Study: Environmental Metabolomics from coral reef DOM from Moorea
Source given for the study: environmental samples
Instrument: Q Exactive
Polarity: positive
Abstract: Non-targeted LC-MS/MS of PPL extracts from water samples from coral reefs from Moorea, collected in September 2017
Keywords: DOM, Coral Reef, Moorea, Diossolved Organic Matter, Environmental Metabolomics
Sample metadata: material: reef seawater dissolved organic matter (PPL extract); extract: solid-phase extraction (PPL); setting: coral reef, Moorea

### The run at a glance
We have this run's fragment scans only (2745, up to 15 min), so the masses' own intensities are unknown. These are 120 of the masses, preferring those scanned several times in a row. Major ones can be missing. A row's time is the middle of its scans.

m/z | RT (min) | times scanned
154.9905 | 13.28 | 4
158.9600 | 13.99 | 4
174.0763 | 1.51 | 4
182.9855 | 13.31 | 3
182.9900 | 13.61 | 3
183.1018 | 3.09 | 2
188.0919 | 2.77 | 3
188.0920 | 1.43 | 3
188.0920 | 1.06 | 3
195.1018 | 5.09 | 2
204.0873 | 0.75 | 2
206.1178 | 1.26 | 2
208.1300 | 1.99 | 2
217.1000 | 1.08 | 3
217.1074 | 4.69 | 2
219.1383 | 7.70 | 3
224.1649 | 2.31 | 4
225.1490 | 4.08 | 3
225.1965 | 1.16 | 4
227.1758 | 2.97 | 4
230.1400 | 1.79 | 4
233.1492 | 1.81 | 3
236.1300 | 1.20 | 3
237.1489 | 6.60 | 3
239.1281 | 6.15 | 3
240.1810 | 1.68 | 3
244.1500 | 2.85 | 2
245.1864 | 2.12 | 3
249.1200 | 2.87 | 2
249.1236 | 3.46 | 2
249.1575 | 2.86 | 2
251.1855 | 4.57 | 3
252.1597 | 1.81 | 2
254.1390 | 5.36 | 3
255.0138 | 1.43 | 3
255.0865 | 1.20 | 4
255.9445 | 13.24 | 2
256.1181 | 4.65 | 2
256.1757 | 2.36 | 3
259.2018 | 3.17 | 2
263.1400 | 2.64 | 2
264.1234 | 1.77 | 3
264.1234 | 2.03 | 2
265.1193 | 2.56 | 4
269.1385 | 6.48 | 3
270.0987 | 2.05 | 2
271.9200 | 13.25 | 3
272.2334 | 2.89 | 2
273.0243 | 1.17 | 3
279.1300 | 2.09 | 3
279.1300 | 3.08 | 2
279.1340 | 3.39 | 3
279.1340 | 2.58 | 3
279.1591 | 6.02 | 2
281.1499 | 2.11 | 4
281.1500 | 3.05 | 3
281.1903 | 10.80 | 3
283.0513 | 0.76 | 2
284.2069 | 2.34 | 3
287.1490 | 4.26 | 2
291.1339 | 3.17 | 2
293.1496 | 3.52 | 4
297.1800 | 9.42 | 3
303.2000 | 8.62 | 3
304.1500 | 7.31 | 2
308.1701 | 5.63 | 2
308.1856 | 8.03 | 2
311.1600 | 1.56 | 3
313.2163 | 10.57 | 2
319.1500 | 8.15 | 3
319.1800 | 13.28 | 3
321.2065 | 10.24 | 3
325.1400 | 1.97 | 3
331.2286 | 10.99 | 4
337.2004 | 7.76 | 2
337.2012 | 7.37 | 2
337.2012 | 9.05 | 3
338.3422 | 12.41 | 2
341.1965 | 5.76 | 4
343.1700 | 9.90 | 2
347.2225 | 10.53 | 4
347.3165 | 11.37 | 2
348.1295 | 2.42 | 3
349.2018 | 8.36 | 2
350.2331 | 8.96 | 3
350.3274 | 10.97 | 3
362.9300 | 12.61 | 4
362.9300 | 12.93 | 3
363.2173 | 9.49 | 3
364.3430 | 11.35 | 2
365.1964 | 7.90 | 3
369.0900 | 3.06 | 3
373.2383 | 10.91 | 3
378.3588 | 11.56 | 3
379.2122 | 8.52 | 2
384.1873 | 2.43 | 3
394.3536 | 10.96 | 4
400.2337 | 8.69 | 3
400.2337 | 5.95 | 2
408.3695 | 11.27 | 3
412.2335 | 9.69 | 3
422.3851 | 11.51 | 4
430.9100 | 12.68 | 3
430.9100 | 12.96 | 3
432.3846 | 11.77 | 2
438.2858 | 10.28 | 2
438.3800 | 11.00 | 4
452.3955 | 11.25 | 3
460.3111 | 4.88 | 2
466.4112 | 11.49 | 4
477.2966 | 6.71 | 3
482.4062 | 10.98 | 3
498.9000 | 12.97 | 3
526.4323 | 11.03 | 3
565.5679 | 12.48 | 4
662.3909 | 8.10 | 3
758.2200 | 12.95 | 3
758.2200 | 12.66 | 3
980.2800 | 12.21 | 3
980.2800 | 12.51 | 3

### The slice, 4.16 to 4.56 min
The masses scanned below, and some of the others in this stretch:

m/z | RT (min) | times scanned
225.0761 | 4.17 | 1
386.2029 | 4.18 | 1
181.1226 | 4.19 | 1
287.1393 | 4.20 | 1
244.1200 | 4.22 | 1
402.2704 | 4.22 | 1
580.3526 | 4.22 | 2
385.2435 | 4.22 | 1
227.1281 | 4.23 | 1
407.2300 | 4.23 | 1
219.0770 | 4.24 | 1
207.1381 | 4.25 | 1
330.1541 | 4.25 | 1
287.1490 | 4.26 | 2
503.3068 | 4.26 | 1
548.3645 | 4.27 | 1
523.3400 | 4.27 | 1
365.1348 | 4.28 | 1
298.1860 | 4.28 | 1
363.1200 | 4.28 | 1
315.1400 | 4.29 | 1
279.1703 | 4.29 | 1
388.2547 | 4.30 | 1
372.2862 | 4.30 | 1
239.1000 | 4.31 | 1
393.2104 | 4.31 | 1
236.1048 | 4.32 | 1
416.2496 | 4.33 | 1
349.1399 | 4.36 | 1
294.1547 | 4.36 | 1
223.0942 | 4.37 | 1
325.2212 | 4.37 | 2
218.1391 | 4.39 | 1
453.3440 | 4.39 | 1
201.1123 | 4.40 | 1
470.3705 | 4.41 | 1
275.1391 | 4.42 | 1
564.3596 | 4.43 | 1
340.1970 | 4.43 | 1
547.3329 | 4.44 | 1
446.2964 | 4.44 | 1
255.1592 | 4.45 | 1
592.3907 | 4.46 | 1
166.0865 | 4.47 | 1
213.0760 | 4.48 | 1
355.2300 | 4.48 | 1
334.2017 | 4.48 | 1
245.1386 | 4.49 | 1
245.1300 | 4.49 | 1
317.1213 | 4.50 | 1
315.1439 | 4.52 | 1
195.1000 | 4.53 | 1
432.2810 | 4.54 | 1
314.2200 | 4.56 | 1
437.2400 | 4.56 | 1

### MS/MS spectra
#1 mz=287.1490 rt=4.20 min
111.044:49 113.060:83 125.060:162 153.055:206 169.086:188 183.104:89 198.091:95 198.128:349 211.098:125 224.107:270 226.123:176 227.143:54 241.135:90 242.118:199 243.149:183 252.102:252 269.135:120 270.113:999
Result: By mass alone: 169.086 C9H13O3+, 153.055 C8H9O3+, 125.060 C7H9O2+, 113.060 C6H9O2+.

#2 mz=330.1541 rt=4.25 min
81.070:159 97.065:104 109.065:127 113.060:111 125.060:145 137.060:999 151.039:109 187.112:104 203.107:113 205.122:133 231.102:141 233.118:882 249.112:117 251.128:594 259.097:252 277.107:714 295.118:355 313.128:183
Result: Ranked ion formulas (unconfirmed): C15H24NO7+ 0.67. If right, neutral C15H20O7, [M+NH4]+. Under C15H24NO7+: fragments: 313.128 C15H21O7+, 295.118 C15H19O6+, 277.107 C15H17O5+, 259.097 C15H15O4+, 251.128 C14H19O4+, 249.112 C14H17O4+, 233.118 C14H17O3+, 231.102 C14H15O3+, 205.122 C13H17O2+, 203.107 C13H15O2+, 187.112 C13H15O+, 151.039 C8H7O3+, 137.060 C8H9O2+, 125.060 C7H9O2+, 113.060 C6H9O2+, 109.065 C7H9O+, 97.065 C6H9O+, 81.070 C6H9+. Precursor loses NH3 to 313.128, H2O + NH3 to 295.118.

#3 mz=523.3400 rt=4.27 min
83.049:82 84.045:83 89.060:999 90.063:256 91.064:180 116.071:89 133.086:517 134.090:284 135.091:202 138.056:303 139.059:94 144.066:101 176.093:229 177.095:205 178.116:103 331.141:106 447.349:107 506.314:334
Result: Precursor loses NH3 to 506.314. By mass alone: 144.066 C6H10NO3+, 138.056 C7H8NO2+, 133.086 C6H13O3+, 116.071 C5H10NO2+, 89.060 C4H9O2+, 84.045 C4H6NO+, 83.049 C5H7O+.

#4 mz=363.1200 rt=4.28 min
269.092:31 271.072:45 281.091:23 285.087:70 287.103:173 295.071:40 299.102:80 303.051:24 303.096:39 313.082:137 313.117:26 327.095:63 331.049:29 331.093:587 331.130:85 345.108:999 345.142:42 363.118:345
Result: Ranked ion formulas (unconfirmed): C17H19N2O7+ 0.29. Precursor loses H2O to 345.108, CH4O to 331.093.

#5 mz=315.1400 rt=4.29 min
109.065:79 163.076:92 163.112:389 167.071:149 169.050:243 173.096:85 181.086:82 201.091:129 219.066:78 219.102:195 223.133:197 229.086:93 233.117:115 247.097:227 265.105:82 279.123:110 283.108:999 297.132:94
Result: By mass alone: 163.112 C11H15O+, 109.065 C7H9O+.

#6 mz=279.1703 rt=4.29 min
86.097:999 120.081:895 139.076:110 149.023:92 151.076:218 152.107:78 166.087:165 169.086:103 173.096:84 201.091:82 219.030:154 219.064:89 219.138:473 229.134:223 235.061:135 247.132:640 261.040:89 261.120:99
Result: By mass alone: 169.086 C9H13O3+, 166.087 C9H12NO2+, 152.107 C9H14NO+, 151.076 C9H11O2+, 139.076 C8H11O2+, 120.081 C8H10N+, 86.097 C5H12N+.

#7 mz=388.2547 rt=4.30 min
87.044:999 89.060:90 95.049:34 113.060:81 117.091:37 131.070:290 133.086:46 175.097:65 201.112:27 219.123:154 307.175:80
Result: [M+NH4]+ of C16H34O9; best candidate, uncertain: Octaethylene glycol, OCCOCCOCCOCCOCCOCCOCCOCCO. Class: Organooxygen compounds.
Annotated peaks: 87.044 C4H7O2+; 89.060 C4H9O2+; 113.060 C6H9O2+; 131.070 C6H11O3+; 133.086 C6H13O3+; 175.097 C8H15O4+; 307.175 C14H27O7+
Ranked candidates for C16H34O9 [M+NH4]+: 0.59 Octaethylene glycol, OCCOCCOCCOCCOCCOCCOCCOCCO; 0.41 none of these

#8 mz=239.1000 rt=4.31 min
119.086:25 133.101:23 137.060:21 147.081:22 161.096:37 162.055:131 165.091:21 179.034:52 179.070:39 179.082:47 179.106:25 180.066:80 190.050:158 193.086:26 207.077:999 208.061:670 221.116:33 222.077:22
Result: Ion C11H15N2O4+, likely [M+H]+ of C11H14N2O4; structure open.
Annotated peaks: 162.055 C9H8NO2+ (loss of C2H7NO2); 179.034 C9H7O4+ (loss of C2H8N2); 179.082 C9H11N2O2+ (loss of C2H4O2); 180.066 C9H10NO3+ (loss of C2H5NO); 190.050 C10H8NO3+; 207.077 C10H11N2O3+ (loss of CH4O); 208.061 C10H10NO4+ (loss of CH5N)

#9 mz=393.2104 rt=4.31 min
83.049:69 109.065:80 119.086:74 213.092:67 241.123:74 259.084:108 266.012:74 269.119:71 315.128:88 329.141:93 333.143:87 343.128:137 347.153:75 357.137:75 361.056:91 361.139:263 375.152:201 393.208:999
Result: Appears at about the same time as scan 7, and together they fit one molecule, C16H34O9, as [M+NH4]+ there and [M+Na]+ here. The ion is then C16H34NaO9+.

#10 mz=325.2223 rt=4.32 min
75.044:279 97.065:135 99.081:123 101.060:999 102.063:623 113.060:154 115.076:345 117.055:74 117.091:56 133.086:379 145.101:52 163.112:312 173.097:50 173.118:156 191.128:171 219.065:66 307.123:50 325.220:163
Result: Ion C15H33O7+, likely [M+H]+ of C15H32O7; structure open.
Annotated peaks: 75.044 C3H7O2+; 97.065 C6H9O+; 99.081 C6H11O+; 101.060 C5H9O2+; 113.060 C6H9O2+; 115.076 C6H11O2+; 117.055 C5H9O3+; 117.091 C6H13O2+; 133.086 C6H13O3+ (loss of C9H20O4); 163.112 C11H15O+; 173.097 C12H13O+; 173.118 C9H17O3+; 191.128 C9H19O4+ (loss of C6H14O3); 325.220 C15H33O7+ (precursor)

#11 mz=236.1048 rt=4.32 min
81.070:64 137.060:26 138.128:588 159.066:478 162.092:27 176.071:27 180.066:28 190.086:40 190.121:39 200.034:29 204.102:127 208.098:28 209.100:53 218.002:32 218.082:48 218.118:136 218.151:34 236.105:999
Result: Precursor loses H3PO4 to 138.128. By mass alone: 138.128 C9H16N+, 81.070 C6H9+.

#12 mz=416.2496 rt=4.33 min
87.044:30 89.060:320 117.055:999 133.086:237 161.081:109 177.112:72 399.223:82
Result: Tentatively COC(=O)COCCOCCOCCOCCOCCOCCOCCO or a related isomer (C17H34O10, [M+NH4]+). Class: Carboxylic acids and derivatives.
Annotated peaks: 89.060 C4H9O2+; 117.055 C5H9O3+; 133.086 C6H13O3+; 161.081 C7H13O4+; 177.112 C8H17O4+; 399.223 C17H35O10+ (loss of NH3)
Ranked candidates for C17H34O10 [M+NH4]+: 0.38 COC(=O)COCCOCCOCCOCCOCCOCCOCCO; 0.62 none of these

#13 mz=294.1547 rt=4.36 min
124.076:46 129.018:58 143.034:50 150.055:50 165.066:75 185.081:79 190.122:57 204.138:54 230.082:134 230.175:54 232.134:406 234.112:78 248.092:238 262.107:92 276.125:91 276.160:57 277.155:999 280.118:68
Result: No confident match or formula.

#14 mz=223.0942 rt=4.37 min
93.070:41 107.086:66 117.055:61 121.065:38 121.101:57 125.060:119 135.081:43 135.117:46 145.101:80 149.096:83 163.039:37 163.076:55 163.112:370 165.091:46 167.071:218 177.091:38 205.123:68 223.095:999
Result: Ion C10H16NaO4+, likely [M+Na]+ of C10H16O4; structure open.
Annotated peaks: 93.070 C7H9+ (loss of C3H7NaO4); 107.086 C8H11+ (loss of C2H5NaO4); 117.055 C5H9O3+ (loss of C5H7NaO); 121.065 C8H9O+; 121.101 C9H13+ (loss of CH3NaO4); 125.060 C7H9O2+ (loss of C3H7NaO2); 135.081 C9H11O+; 149.096 C10H13O+; 163.076 C10H11O2+; 165.091 C10H13O2+; 167.071 C9H11O3+; 223.095 C10H16NaO4+ (precursor)

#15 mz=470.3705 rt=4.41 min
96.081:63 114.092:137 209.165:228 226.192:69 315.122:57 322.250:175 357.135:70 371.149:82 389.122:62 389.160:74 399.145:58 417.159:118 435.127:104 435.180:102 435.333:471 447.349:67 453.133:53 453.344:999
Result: Tentatively O=C1CCCCCNC(=O)CCCCCNC(=O)CCCCCNC(=O)CCCCCN1 or a related isomer (C24H44N4O4, [M+NH4]+).
Annotated peaks: 96.081 C6H10N+; 114.092 C6H12NO+; 209.165 C12H21N2O+; 226.192 C12H24N3O+; 322.250 C18H32N3O2+ (loss of C6H16N2O2); 435.333 C24H43N4O3+ (loss of H2O + NH3); 453.344 C24H45N4O4+ (loss of NH3)
Ranked candidates for C24H44N4O4 [M+NH4]+: 0.27 O=C1CCCCCNC(=O)CCCCCNC(=O)CCCCCNC(=O)CCCCCN1; 0.73 none of these

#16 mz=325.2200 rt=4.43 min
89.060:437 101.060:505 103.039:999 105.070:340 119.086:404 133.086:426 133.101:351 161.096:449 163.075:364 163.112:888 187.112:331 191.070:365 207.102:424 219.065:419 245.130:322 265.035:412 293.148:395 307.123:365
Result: The ion at 163.112 would be the monomer if this is a proton-bound dimer. By mass alone: 163.112 C11H15O+, 133.101 C10H13+, 119.086 C9H11+, 105.070 C8H9+, 103.039 C4H7O3+, 101.060 C5H9O2+, 89.060 C4H9O2+.

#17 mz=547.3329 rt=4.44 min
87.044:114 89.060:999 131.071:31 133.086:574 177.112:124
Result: [M+H]+ of C24H50O13, probably dodecaethylene glycol, OCCOCCOCCOCCOCCOCCOCCOCCOCCOCCOCCOCCO. Class: Organooxygen compounds.
Annotated peaks: 87.044 C4H7O2+; 89.060 C4H9O2+ (piece *CCOCCO); 133.086 C6H13O3+ (piece *CCOCCOCCO); 177.112 C8H17O4+ (piece *CCOCCOCCOCCO)
Ranked candidates for C24H50O13 [M+H]+: 0.84 dodecaethylene glycol, OCCOCCOCCOCCOCCOCCOCCOCCOCCOCCOCCOCCO; 0.16 none of these

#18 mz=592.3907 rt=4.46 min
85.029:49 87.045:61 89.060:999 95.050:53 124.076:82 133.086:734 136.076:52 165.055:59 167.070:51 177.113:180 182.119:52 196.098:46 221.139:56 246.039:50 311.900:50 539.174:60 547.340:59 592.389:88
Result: Ion C26H58NO13+, likely [M+NH4]+ of C26H54O13; structure open. Class: Organooxygen compounds.
Annotated peaks: 85.029 C4H5O2+; 87.045 C4H7O2+; 89.060 C4H9O2+; 95.050 C6H7O+; 133.086 C6H13O3+; 165.055 C9H9O3+; 167.070 C9H11O3+; 177.113 C8H17O4+; 221.139 C10H21O5+; 592.389 C26H58NO13+ (precursor)

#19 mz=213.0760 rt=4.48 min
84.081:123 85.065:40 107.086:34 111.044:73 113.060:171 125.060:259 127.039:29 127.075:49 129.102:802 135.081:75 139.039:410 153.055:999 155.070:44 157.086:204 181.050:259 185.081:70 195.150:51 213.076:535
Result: Precursor loses CH4O to 181.050, C2H4O2 to 153.055. By mass alone: 157.086 C8H13O3+, 153.055 C8H9O3+, 139.039 C7H7O3+, 135.081 C9H11O+, 125.060 C7H9O2+, 113.060 C6H9O2+, 111.044 C6H7O2+.

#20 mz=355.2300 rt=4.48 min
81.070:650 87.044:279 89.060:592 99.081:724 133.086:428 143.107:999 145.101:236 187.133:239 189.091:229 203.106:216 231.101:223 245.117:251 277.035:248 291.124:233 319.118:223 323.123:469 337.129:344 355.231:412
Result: By mass alone: 143.107 C8H15O2+, 133.086 C6H13O3+, 99.081 C6H11O+, 89.060 C4H9O2+, 87.044 C4H7O2+, 81.070 C6H9+.

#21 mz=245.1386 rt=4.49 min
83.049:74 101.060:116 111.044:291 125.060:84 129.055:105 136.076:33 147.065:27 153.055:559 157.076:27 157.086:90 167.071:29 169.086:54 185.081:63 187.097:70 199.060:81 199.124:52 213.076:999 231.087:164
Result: The ion is C12H21O5+. A better scan would help confirm this.

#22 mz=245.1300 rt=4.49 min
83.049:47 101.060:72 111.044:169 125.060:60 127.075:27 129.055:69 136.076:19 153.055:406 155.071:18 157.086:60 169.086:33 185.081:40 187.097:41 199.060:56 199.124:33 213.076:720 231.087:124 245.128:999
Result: By mass alone: 125.060 C7H9O2+, 111.044 C6H7O2+, 101.060 C5H9O2+, 83.049 C5H7O+.

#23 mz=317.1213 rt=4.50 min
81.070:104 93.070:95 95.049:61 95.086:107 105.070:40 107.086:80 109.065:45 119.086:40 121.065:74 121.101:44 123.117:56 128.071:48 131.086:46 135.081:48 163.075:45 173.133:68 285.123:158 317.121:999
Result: Ion C12H22NaO8+, likely [M+Na]+ of C12H22O8; structure open. Another ion of the same compound would help confirm this.
Annotated peaks: 81.070 C6H9+; 93.070 C7H9+; 95.049 C6H7O+; 95.086 C7H11+; 105.070 C8H9+; 107.086 C8H11+; 109.065 C7H9O+; 119.086 C9H11+; 121.065 C8H9O+; 121.101 C9H13+; 123.117 C9H15+ (loss of C3H7NaO8); 135.081 C9H11O+; 163.075 C10H11O2+; 317.121 C12H22NaO8+ (precursor)

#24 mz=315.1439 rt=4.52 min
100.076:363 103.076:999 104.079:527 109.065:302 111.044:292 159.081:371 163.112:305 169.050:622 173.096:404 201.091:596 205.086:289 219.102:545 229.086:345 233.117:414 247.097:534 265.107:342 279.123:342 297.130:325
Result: Precursor loses 2 H2O to 279.123. By mass alone: 169.050 C8H9O4+, 163.112 C11H15O+, 111.044 C6H7O2+, 109.065 C7H9O+, 103.076 C5H11O2+, 100.076 C5H10NO+.

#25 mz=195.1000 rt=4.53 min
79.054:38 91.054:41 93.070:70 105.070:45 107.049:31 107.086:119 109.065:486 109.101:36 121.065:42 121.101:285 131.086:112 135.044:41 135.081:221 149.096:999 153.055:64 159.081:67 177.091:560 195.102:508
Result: By mass alone: 153.055 C8H9O3+, 149.096 C10H13O+, 135.081 C9H11O+, 121.101 C9H13+, 109.065 C7H9O+, 107.086 C8H11+, 93.070 C7H9+.

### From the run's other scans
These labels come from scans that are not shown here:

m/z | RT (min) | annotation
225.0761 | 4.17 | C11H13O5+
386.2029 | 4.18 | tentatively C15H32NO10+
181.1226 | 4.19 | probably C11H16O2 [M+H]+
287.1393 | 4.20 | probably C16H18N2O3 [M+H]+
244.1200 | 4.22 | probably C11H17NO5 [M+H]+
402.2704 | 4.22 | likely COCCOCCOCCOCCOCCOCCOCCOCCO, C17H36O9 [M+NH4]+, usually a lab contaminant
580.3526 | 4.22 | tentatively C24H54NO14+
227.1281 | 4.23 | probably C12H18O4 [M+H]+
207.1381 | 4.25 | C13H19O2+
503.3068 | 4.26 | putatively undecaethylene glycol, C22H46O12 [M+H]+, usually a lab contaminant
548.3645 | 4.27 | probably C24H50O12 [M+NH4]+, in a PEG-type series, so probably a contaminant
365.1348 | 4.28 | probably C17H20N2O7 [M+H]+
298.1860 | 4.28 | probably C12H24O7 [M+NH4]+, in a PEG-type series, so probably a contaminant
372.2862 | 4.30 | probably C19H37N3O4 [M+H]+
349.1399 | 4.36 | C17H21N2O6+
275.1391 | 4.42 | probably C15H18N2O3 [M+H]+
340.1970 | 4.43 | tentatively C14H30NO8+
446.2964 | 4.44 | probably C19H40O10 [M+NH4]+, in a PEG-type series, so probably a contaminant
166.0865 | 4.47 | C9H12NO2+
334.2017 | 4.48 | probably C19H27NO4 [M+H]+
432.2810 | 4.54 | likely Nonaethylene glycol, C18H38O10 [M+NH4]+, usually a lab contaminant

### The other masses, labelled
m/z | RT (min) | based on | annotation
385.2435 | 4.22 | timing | probably [M+H]+ of the molecule that gives 402.2704 (likely COCCOCCOCCOCCOCCOCCOCCOCCO), usually a lab contaminant
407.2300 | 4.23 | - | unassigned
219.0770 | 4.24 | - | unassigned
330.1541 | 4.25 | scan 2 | unassigned
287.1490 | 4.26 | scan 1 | unassigned
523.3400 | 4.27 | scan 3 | unassigned
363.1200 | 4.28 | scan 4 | unassigned
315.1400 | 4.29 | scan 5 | unassigned
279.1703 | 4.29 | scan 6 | unassigned
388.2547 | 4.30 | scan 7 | tentatively Octaethylene glycol, C16H34O9 [M+NH4]+, usually a lab contaminant
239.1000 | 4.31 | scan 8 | probably C11H14N2O4 [M+H]+
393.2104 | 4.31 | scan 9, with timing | probably [M+Na]+ of the molecule that gives 388.2547 (tentatively Octaethylene glycol), usually a lab contaminant
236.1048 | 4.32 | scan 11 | unassigned
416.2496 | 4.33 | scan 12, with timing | tentatively COC(=O)COCCOCCOCCOCCOCCOCCOCCO or an isomer, C17H34O10 [M+NH4]+, usually a lab contaminant, though it may just be [M+2Na-H]+ of the molecule that gives 372.2862 (C19H37N3O4)
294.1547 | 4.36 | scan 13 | unassigned
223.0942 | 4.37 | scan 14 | probably C10H16O4 [M+Na]+
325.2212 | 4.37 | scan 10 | probably C15H32O7 [M+H]+
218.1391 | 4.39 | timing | probably [M+NH4]+ of the molecule that gives 223.0942 (C10H16O4)
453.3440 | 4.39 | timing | probably [M+H]+ of the molecule that gives 470.3705 (tentatively O=C1CCCCCNC(=O)CCCCCNC(=O)CCCCCNC(=O)CCCCCN1 or an isomer), usually a lab contaminant
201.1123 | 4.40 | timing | probably [M+H]+ of the molecule that gives 223.0942 (C10H16O4)
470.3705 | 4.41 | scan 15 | tentatively O=C1CCCCCNC(=O)CCCCCNC(=O)CCCCCNC(=O)CCCCCN1 or an isomer, C24H44N4O4 [M+NH4]+, usually a lab contaminant
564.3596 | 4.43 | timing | probably [M+NH4]+ of the molecule that gives 547.3329 (likely dodecaethylene glycol), usually a lab contaminant
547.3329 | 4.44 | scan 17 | likely dodecaethylene glycol, C24H50O13 [M+H]+, usually a lab contaminant
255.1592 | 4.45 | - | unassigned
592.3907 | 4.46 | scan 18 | probably C26H54O13 [M+NH4]+, in a PEG-type series, so probably a contaminant
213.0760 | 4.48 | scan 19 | unassigned
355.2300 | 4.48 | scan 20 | unassigned
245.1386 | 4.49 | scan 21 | probably C12H21O5+
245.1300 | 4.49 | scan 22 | unassigned
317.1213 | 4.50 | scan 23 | probably C12H22O8 [M+Na]+
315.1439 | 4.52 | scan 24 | unassigned
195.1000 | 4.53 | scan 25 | unassigned
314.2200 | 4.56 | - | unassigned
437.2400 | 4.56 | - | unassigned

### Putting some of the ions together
- At 4.22 min, 2 masses probably come from one molecule, likely COCCOCCOCCOCCOCCOCCOCCOCCO (C17H36O9), usually a lab contaminant: 402.2704 [M+NH4]+ and 385.2435 [M+H]+.
- At 4.30 min, 2 masses probably come from one molecule, tentatively Octaethylene glycol (C16H34O9), usually a lab contaminant: 388.2547 [M+NH4]+ and 393.2104 [M+Na]+.
- At 4.37 min, 3 masses probably come from one molecule, C10H16O4: 223.0942 [M+Na]+, 201.1123 [M+H]+ and 218.1391 [M+NH4]+.
- At 4.41 min, 2 masses probably come from one molecule, tentatively O=C1CCCCCNC(=O)CCCCCNC(=O)CCCCCNC(=O)CCCCCN1 or an isomer (C24H44N4O4), usually a lab contaminant: 470.3705 [M+NH4]+ and 453.3440 [M+H]+.
- At 4.44 min, 2 masses probably come from one molecule, likely dodecaethylene glycol (C24H50O13), usually a lab contaminant: 547.3329 [M+H]+ and 564.3596 [M+NH4]+.